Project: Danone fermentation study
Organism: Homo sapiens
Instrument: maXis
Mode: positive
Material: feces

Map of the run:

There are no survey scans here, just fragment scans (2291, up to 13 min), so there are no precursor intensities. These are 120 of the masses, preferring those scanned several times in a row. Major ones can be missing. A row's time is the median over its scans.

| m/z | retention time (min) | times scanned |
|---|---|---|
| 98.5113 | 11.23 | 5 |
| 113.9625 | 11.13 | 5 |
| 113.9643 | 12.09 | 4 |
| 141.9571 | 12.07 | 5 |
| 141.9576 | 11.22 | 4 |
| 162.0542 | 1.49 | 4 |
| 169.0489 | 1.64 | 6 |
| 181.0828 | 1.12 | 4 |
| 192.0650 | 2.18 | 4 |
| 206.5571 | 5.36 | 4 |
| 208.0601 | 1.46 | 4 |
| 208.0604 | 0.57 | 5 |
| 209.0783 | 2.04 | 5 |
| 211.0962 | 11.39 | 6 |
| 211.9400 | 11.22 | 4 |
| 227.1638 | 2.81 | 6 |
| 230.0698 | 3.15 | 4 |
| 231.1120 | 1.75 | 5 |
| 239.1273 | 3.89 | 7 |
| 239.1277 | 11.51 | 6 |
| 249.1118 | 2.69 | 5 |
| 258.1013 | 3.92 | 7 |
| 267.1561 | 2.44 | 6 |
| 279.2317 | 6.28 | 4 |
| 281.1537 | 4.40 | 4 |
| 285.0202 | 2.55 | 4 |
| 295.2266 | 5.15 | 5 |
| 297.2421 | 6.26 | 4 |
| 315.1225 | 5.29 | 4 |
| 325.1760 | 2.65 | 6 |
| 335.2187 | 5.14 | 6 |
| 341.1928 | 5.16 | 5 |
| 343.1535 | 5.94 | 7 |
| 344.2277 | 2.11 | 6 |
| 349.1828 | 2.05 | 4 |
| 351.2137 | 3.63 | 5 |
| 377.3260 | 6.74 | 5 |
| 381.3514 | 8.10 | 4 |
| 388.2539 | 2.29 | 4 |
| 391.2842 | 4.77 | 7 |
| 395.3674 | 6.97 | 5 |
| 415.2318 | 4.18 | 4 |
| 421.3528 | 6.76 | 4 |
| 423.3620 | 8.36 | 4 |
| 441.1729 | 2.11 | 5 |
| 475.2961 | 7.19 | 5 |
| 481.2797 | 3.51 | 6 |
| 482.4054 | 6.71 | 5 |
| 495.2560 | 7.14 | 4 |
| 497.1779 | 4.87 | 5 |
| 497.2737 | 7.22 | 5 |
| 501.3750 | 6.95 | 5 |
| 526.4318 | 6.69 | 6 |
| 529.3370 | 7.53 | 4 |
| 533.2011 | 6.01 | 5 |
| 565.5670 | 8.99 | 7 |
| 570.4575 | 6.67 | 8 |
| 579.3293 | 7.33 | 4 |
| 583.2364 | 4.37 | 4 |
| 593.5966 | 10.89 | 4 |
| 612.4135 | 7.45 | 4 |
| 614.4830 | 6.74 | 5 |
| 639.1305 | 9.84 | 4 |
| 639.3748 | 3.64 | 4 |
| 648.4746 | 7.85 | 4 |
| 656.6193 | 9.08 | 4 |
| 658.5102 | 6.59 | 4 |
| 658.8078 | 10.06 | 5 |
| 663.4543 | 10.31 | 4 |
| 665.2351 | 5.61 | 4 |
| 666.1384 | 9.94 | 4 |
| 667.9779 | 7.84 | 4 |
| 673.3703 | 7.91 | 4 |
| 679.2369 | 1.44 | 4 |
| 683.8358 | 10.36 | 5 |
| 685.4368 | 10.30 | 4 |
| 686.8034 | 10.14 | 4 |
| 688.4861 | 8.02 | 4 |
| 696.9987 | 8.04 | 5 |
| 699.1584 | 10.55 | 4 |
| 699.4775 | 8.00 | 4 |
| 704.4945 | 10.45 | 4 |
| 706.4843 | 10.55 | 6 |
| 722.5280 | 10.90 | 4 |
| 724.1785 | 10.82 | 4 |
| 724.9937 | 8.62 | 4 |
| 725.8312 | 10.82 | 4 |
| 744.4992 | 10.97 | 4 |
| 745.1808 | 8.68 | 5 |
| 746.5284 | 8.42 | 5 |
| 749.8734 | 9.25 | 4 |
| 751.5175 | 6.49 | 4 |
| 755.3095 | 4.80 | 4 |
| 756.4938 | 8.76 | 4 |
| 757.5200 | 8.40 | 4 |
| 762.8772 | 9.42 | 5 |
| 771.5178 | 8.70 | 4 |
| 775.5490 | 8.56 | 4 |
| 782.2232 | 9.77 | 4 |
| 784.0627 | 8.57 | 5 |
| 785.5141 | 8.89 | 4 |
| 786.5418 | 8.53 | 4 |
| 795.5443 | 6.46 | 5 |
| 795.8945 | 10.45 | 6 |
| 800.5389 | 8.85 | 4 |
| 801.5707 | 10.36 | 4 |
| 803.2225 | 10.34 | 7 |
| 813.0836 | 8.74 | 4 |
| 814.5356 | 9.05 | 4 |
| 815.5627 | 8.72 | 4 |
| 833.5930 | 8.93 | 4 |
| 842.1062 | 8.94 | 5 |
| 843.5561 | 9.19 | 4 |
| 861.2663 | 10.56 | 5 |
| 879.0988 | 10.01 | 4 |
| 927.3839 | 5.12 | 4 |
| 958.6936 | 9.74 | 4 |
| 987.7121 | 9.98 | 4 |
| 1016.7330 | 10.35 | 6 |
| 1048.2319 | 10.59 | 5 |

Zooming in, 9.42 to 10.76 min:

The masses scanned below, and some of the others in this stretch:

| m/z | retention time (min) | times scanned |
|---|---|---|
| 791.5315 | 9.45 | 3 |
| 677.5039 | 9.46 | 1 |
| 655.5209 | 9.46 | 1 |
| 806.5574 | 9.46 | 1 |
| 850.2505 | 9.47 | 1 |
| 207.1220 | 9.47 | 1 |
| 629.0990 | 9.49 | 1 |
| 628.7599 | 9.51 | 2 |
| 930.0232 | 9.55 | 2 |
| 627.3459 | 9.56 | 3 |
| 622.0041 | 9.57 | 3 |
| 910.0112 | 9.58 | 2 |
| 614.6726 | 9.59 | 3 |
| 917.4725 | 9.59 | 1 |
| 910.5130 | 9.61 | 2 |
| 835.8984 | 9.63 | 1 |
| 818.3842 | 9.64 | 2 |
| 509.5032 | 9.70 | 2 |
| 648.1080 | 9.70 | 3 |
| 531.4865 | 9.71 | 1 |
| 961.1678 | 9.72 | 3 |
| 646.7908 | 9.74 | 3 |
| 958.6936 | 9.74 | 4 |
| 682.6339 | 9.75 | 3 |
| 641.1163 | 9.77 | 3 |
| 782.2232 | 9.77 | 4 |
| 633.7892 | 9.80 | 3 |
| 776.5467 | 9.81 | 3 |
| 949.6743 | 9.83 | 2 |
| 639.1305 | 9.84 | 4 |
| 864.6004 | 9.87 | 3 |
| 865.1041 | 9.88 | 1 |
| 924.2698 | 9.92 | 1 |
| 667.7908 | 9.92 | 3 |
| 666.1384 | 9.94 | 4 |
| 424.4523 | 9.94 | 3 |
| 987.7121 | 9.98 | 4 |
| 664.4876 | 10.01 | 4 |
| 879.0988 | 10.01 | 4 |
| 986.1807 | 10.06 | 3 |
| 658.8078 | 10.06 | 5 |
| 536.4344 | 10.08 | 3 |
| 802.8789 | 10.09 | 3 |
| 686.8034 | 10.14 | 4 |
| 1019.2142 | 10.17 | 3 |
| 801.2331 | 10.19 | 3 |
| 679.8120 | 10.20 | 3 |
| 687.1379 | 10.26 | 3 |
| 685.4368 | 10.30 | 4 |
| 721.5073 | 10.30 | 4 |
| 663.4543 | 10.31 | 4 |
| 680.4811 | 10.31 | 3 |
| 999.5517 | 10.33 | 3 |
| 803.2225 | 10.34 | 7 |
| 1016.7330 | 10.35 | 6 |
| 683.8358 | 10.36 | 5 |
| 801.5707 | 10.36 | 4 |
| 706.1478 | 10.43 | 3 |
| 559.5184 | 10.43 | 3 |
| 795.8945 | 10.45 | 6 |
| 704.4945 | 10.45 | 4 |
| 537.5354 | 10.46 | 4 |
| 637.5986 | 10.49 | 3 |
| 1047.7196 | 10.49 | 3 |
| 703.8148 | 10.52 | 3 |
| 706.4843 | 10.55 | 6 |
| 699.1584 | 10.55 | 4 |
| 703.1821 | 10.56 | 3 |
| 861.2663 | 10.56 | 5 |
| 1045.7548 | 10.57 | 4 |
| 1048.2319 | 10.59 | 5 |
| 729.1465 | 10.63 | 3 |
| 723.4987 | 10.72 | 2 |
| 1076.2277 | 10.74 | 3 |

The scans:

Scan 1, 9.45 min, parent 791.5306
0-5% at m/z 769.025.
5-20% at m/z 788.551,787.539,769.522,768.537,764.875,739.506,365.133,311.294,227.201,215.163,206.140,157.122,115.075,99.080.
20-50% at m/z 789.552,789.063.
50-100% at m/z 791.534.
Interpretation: Ion formula probably C45H75O11+.

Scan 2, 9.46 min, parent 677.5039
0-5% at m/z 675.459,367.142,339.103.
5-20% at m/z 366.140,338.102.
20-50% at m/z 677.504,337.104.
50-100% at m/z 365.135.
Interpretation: Ion formula probably C37H70N2NaO7+.

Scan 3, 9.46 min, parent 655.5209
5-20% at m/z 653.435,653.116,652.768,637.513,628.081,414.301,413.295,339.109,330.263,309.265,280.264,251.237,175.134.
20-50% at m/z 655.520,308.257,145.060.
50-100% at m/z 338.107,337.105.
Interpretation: Ion formula probably C37H71N2O7+. A better scan would help confirm this.

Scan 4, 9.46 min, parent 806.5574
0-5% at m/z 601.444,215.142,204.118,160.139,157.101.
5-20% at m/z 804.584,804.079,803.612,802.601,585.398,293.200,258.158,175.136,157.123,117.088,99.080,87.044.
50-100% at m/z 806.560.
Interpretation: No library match. No formula scored well. Low-mass fragments fit 157.123 C9H17O2+, 157.101 C12H13+, 87.044 C4H7O2+.

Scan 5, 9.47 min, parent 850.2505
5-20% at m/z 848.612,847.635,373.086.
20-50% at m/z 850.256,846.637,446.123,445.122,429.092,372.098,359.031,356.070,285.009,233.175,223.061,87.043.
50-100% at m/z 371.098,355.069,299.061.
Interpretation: Likely siloxane background ion. A better scan would help confirm this.

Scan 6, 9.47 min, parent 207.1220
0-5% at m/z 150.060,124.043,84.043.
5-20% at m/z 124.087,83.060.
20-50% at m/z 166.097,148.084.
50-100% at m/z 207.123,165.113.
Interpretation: Ion C10H15N4O+, likely [M+H]+ of C10H14N4O; structure open.
Peaks:
83.060: C4H7N2+ (C6H8N2O lost)
124.087: C6H10N3+ (C4H5NO lost)
165.113: C8H13N4+ (C2H2O lost)
166.097: C8H12N3O+ (C2H3N lost)
207.123: precursor

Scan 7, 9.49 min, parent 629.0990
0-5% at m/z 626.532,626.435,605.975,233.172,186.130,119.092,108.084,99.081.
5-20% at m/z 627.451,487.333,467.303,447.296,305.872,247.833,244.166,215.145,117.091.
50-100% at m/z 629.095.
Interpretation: Likely inorganic or metal-containing ion. A better scan would help confirm this.

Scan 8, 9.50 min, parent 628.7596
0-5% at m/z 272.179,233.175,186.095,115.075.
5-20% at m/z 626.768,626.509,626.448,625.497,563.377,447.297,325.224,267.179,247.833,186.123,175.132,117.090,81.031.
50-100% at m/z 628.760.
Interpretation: Likely inorganic or metal-containing ion. A better scan would help confirm this.

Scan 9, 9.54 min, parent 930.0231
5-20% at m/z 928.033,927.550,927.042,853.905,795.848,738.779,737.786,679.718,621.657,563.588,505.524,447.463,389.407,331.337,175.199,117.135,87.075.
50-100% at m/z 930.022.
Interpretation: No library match. No formula scored well.

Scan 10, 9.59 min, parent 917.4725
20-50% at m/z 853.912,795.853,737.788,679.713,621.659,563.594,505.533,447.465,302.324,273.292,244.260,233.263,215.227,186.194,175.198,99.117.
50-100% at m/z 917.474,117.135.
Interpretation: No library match. No formula scored well. Low-mass fragments fit 99.117 C7H15+.

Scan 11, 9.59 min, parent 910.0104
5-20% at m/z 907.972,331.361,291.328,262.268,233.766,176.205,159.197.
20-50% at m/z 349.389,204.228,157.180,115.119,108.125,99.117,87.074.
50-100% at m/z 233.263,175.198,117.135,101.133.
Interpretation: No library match. No formula scored well. Low-mass fragments fit 101.133 C7H17+, 99.117 C7H15+.

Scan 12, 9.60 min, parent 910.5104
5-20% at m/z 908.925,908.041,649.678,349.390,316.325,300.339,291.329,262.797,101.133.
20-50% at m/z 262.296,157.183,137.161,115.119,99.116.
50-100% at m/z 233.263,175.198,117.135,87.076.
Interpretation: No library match. No formula scored well. Low-mass fragments fit 101.133 C7H17+, 99.116 C7H15+.

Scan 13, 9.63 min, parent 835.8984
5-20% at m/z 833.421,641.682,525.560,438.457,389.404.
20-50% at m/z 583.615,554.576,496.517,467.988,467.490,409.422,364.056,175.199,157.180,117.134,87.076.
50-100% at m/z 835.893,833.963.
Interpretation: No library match. No formula scored well.

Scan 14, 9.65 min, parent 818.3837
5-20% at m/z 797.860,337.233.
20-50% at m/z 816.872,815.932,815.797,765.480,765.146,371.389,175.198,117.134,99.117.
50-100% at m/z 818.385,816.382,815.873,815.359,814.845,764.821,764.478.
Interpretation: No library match. No formula scored well. Low-mass fragments fit 99.117 C7H15+.

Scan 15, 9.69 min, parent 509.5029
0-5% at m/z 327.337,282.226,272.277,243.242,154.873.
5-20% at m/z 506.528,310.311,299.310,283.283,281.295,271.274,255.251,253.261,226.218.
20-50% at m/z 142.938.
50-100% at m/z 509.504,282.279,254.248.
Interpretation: Tentatively N-[2-(tetradecanoylamino)ethyl]hexadecanamide, CCCCCCCCCCCCCCCC(=O)NCCNC(=O)CCCCCCCCCCCCC or a related isomer (C32H64N2O2, [M+H]+). A better scan would help confirm this.
Peaks:
243.242: C14H31N2O+
254.248: C16H32NO+
271.274: C16H35N2O+
281.295: C18H37N2+
282.279: C18H36NO+
310.311: C20H40NO+ (C12H25NO lost)
327.337: C20H43N2O+ (C12H22O lost)
509.504: precursor

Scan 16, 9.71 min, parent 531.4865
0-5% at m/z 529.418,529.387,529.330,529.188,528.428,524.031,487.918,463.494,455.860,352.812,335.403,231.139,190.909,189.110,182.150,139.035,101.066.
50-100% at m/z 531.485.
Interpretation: Elutes with scan 15, and the two masses fit one molecule, C32H64N2O2, as [M+H]+ there and [M+Na]+ here. So this ion is probably C32H64N2NaO2+.

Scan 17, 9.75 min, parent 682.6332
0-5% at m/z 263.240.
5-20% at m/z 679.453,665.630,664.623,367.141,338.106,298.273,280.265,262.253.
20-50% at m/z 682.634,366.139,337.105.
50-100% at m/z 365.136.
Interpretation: Ion formula C42H84NO5+; adduct and structure open.

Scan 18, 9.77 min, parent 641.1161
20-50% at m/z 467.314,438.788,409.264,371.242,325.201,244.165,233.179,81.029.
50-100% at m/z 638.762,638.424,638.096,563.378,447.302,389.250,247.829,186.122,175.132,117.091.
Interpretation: Ion formula probably C30H25O16+. A better scan would help confirm this. Some main peaks are unassigned, so the spectrum may be mixed.

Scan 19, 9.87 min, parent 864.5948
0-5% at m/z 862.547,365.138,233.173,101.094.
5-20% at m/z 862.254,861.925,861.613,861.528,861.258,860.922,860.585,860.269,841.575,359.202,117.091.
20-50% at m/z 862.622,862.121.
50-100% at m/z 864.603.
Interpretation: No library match. No formula scored well. Low-mass fragments fit 117.091 C6H13O2+.

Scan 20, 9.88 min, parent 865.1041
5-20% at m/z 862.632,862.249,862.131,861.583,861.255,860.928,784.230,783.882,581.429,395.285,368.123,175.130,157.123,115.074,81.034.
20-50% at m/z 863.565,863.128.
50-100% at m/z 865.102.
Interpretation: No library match. No formula scored well. Low-mass fragments fit 157.123 C9H17O2+, 81.034 C5H5O+.

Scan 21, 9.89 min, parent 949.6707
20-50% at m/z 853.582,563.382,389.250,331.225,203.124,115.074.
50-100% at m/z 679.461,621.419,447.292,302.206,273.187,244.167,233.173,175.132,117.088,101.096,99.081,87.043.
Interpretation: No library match. No formula scored well. Low-mass fragments fit 99.081 C6H11O+.

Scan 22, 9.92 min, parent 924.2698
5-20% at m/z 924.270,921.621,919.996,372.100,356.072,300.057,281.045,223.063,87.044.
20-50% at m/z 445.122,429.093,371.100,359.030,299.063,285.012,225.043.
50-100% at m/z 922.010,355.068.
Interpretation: Likely siloxane background ion.

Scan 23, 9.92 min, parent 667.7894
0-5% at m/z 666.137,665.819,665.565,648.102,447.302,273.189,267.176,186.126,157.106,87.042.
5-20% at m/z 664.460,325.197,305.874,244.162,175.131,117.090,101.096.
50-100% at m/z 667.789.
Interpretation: Likely inorganic or metal-containing ion. A better scan would help confirm this.

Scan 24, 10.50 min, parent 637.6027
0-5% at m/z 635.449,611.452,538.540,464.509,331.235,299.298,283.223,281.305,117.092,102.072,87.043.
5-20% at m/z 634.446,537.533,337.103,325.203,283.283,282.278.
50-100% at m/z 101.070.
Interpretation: Likely inorganic or metal-containing ion. A better scan would help confirm this.

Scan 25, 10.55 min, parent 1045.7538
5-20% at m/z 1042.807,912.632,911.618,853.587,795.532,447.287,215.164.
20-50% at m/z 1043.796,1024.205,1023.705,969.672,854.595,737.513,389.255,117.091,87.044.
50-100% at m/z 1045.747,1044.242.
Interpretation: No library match. No formula scored well. Low-mass fragments fit 117.091 C6H13O2+, 87.044 C4H7O2+.

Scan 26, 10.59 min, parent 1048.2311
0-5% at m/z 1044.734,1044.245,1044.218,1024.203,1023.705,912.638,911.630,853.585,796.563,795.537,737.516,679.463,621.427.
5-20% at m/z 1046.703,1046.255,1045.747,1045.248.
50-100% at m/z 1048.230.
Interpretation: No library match. No formula scored well.

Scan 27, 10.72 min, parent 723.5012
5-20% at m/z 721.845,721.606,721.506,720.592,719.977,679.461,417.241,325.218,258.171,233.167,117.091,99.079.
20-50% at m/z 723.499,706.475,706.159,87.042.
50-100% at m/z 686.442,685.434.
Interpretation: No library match. No formula scored well. Losses from the precursor: NH3 to 706.475. Low-mass fragments fit 117.091 C6H13O2+.

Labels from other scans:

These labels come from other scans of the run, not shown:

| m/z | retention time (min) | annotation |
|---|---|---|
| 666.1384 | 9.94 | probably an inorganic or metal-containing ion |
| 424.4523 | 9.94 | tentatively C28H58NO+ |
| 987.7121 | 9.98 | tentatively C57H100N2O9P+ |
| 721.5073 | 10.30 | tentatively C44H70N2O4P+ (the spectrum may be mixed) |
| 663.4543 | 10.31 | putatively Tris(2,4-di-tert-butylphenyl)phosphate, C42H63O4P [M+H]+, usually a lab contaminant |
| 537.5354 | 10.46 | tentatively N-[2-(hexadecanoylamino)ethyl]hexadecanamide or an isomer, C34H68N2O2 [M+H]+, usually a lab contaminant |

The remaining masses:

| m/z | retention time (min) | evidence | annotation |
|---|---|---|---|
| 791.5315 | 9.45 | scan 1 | tentatively C45H75O11+ |
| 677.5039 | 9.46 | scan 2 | tentatively C37H70N2NaO7+ |
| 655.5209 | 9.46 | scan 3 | tentatively C37H71N2O7+ |
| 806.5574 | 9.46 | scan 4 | no label |
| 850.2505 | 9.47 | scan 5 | probably a siloxane background ion |
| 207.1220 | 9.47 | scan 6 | probably C10H14N4O [M+H]+ |
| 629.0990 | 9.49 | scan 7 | probably an inorganic or metal-containing ion |
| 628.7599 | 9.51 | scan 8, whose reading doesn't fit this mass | no label |
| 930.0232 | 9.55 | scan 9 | no label |
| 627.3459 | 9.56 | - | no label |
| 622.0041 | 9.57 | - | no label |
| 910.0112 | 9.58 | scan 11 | no label |
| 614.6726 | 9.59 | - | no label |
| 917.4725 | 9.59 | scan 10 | no label |
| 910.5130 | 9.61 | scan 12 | no label |
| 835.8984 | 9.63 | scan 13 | no label |
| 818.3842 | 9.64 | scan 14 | no label |
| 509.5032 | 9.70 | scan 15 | tentatively N-[2-(tetradecanoylamino)ethyl]hexadecanamide or an isomer, C32H64N2O2 [M+H]+, usually a lab contaminant |
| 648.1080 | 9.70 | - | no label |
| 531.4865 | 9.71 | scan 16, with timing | probably [M+Na]+ of the molecule that gives 509.5032 (C32H64N2O2), usually a lab contaminant |
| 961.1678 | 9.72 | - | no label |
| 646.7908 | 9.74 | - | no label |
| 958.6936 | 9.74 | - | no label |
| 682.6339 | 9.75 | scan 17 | probably C42H84NO5+ |
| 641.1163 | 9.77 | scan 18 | tentatively C30H25O16+ (the spectrum may be mixed) |
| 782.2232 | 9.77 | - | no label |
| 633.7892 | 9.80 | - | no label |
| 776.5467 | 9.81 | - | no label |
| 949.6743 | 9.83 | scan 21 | no label |
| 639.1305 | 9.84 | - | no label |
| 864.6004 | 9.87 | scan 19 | no label |
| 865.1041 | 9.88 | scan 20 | no label |
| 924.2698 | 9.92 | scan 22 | probably a siloxane background ion |
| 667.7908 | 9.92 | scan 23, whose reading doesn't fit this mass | no label |
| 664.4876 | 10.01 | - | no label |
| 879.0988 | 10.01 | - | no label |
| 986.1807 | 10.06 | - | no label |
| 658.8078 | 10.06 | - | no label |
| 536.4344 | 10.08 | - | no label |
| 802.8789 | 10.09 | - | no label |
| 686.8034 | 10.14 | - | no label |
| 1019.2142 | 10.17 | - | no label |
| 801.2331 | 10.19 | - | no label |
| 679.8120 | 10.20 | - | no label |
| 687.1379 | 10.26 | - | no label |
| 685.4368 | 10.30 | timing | probably [M+Na]+ of the molecule that gives 663.4543 (putatively Tris(2,4-di-tert-butylphenyl)phosphate), usually a lab contaminant |
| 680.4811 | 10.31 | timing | probably [M+NH4]+ of the molecule that gives 663.4543 (putatively Tris(2,4-di-tert-butylphenyl)phosphate), usually a lab contaminant |
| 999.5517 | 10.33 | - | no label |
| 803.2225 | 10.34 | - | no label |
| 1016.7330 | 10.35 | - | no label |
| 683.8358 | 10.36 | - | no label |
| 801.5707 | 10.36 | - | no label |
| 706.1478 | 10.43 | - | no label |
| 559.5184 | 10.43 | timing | probably [M+Na]+ of the molecule that gives 537.5354 (tentatively N-[2-(hexadecanoylamino)ethyl]hexadecanamide or an isomer), usually a lab contaminant |
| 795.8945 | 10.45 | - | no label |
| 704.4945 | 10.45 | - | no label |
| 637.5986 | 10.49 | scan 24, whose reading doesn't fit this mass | no label |
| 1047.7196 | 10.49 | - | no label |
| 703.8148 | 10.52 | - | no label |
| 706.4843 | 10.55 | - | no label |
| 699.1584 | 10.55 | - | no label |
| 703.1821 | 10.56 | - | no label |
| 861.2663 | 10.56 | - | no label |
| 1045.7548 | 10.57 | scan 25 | no label |
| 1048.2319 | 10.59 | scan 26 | no label |
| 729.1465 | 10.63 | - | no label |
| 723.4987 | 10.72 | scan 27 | no label |
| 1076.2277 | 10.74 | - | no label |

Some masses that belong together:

- At 9.70 min, 2 masses probably come from one molecule, tentatively N-[2-(tetradecanoylamino)ethyl]hexadecanamide or an isomer (C32H64N2O2), usually a lab contaminant: 509.5032 [M+H]+ and 531.4865 [M+Na]+.
- At 10.31 min, 3 masses probably come from one molecule, putatively Tris(2,4-di-tert-butylphenyl)phosphate (C42H63O4P), usually a lab contaminant: 663.4543 [M+H]+, 685.4368 [M+Na]+ and 680.4811 [M+NH4]+.
- At 10.46 min, 2 masses probably come from one molecule, tentatively N-[2-(hexadecanoylamino)ethyl]hexadecanamide or an isomer (C34H68N2O2), usually a lab contaminant: 537.5354 [M+H]+ and 559.5184 [M+Na]+.